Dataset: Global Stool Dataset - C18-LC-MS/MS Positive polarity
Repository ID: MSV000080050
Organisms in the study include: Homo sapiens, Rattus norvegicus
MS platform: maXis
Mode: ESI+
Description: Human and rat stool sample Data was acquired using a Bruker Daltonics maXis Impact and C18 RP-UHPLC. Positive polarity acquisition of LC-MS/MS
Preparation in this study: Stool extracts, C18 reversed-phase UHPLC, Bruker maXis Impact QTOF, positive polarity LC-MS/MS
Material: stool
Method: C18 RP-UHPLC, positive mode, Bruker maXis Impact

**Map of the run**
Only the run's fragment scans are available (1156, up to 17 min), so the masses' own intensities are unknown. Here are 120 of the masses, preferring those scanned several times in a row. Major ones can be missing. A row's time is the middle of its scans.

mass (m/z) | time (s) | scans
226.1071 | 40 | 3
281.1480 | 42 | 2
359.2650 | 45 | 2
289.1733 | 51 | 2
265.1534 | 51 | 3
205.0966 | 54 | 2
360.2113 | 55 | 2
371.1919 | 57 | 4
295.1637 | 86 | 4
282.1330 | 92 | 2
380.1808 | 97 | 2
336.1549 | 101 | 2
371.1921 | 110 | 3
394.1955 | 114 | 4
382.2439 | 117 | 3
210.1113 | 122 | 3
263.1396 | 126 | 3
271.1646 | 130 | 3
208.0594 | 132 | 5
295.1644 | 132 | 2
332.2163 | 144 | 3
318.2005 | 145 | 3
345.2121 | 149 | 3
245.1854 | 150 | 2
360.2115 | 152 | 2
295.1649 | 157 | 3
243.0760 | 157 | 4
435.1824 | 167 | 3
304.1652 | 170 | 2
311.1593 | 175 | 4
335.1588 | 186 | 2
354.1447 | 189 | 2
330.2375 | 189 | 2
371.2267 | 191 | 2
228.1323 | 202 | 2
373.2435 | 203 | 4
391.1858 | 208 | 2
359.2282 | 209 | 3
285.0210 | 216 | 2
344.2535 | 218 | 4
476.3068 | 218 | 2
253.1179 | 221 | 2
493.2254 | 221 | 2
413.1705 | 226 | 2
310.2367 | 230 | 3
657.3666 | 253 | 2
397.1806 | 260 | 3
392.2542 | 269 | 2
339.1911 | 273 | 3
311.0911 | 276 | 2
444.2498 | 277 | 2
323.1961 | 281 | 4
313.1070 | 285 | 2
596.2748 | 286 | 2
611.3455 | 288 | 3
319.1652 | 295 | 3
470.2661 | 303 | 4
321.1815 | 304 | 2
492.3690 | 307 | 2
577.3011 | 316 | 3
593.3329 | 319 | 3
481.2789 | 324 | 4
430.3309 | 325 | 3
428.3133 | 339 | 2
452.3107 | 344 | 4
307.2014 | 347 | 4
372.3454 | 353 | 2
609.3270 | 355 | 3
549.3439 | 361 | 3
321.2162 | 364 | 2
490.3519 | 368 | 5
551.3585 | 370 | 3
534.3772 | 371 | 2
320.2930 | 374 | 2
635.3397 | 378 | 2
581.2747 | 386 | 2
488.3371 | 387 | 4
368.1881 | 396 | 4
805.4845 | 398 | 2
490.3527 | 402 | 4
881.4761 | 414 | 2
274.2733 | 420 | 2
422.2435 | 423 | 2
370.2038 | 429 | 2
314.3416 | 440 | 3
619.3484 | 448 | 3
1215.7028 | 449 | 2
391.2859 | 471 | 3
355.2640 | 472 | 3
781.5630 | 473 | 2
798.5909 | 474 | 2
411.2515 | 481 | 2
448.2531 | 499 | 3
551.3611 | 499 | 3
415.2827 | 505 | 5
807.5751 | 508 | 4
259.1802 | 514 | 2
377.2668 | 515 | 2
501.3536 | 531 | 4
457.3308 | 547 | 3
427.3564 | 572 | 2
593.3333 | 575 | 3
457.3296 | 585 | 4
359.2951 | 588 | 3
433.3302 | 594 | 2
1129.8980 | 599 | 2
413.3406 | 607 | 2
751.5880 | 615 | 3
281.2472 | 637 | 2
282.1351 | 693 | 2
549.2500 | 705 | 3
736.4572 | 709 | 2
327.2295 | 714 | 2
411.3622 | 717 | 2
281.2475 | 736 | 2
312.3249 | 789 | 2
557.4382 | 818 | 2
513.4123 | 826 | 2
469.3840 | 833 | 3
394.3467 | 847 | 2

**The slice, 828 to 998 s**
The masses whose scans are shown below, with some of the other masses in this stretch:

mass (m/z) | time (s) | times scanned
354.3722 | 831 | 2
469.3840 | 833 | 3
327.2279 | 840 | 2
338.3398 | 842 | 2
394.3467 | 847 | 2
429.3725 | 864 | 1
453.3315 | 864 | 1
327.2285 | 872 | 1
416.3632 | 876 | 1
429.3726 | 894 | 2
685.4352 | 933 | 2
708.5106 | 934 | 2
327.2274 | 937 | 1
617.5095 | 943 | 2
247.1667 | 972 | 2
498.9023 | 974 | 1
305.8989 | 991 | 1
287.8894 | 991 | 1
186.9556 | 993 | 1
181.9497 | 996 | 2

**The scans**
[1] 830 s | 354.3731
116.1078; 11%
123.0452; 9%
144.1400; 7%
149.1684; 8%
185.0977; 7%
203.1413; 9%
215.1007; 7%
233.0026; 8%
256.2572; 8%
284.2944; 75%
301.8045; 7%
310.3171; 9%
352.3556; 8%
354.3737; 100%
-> Ion C23H48NO+, likely [M+H]+ of C23H47NO; structure open.
Ranked candidates for C23H47NO [M+H]+: amylamine-C18:0, CCCCCCCCCCCCCCCCCC(=O)NCCCCC, p=0.07 | N-(3-methylbutyl)octadecanamide, CCCCCCCCCCCCCCCCCC(=O)NCCC(C)C, p=0.04 | something else, p=0.89
Assigned peaks: m/z 116.1078 C6H14NO+ | m/z 284.2944 C18H38NO+ loss of C5H10 | m/z 354.3737 C23H48NO+ (precursor)

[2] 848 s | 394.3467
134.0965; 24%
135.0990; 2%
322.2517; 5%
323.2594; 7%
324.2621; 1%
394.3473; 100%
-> [M+H]+ of C28H43N, probably DODPA, CC(C)(C)CC(C)(C)c1ccc(Nc2ccc(C(C)(C)CC(C)(C)C)cc2)cc1.
Ranked candidates for C28H43N [M+H]+: DODPA, CC(C)(C)CC(C)(C)c1ccc(Nc2ccc(C(C)(C)CC(C)(C)C)cc2)cc1, p=0.71 | CCCCCC(C)(C)c1ccc(Nc2ccc(C(C)(C)CCCCC)cc2)cc1, p=0.12 | CCC(C)(C)C(C)(C)c1ccc(Nc2ccc(C(C)(C)C(C)(C)CC)cc2)cc1, p=0.04 | something else, p=0.13
Assigned peaks: m/z 134.0965 C9H12N+ | m/z 322.2517 C23H32N+ (*C(C)(C)c1ccc(Nc2ccc(C(C)(C)CC(C)(C)C)cc2)cc1) | m/z 394.3473 C28H44N+ (precursor)

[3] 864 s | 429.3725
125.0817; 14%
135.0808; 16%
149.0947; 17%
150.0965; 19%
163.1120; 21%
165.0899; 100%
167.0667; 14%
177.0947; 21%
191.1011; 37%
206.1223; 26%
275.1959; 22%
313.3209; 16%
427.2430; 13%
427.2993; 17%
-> Ion formula C29H49O2+; adduct and structure open. Some main peaks are unassigned, so the spectrum may be mixed.

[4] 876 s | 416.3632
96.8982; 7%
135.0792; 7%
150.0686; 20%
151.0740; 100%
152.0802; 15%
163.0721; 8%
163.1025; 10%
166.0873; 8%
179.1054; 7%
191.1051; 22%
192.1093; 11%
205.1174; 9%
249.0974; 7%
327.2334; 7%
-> Ranked ion formulas (unconfirmed): C26H46N3O+, score 0.10. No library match.

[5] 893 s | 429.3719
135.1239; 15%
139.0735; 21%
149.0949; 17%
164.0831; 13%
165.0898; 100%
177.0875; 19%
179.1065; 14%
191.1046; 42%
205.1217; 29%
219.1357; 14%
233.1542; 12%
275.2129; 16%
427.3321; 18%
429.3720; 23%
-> Ion formula C29H49O2+; adduct and structure open.
Assigned peaks: m/z 149.0949 C10H13O+ | m/z 165.0898 C10H13O2+ | m/z 179.1065 C11H15O2+ | m/z 191.1046 C12H15O2+ | m/z 205.1217 C13H17O2+ | m/z 219.1357 C14H19O2+ | m/z 233.1542 C15H21O2+ | m/z 429.3720 C29H49O2+ (precursor)

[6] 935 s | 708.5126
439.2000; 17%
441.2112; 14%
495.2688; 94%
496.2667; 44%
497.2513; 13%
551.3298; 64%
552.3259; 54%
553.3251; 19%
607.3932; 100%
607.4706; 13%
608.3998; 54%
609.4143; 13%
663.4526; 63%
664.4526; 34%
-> Losses from the precursor: C2H7N to 663.4526. Ranked ion formulas (unconfirmed): C37H75NO9P+, score 0.10. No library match.

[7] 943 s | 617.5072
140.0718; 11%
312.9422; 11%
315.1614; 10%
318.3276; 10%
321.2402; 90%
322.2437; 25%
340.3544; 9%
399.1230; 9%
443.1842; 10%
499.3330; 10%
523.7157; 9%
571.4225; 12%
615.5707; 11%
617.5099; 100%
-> Tentative composition C37H70NaO5+. A better scan would help confirm this.

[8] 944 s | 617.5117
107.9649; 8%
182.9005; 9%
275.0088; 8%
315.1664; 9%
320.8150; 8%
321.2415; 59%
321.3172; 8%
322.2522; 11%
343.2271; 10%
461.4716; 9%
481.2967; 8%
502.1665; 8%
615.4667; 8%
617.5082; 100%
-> Ion formula C37H70NaO5+; adduct and structure open. A better scan would help confirm this.

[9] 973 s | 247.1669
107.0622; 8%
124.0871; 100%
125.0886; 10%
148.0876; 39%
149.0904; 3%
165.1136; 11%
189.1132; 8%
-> The ion at 124.0871 would be the monomer if this is a proton-bound dimer. No formula scored well. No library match.

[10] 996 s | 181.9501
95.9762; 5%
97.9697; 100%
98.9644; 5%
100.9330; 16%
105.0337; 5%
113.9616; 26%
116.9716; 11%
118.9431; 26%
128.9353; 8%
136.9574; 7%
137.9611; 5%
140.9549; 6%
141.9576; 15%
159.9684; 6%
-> Likely inorganic or metal-containing ion.

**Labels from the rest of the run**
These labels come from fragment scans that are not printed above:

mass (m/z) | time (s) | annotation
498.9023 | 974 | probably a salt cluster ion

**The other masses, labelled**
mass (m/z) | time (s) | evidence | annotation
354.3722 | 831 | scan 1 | probably C23H47NO [M+H]+
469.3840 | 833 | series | probably a PEG-type polymer or detergent, one of a series with steps of C2H4O
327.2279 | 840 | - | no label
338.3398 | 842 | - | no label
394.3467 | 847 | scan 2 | likely DODPA, C28H43N [M+H]+, usually a lab contaminant
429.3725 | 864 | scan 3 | probably C29H49O2+ (the spectrum may be mixed)
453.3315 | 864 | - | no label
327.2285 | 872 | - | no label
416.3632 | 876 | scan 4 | no label
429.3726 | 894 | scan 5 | C29H49O2+
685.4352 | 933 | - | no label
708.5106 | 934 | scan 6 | no label
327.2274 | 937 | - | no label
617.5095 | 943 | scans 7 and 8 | tentatively C37H70NaO5+
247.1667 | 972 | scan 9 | no label
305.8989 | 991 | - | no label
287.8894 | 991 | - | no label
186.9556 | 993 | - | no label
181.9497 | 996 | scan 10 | probably an inorganic or metal-containing ion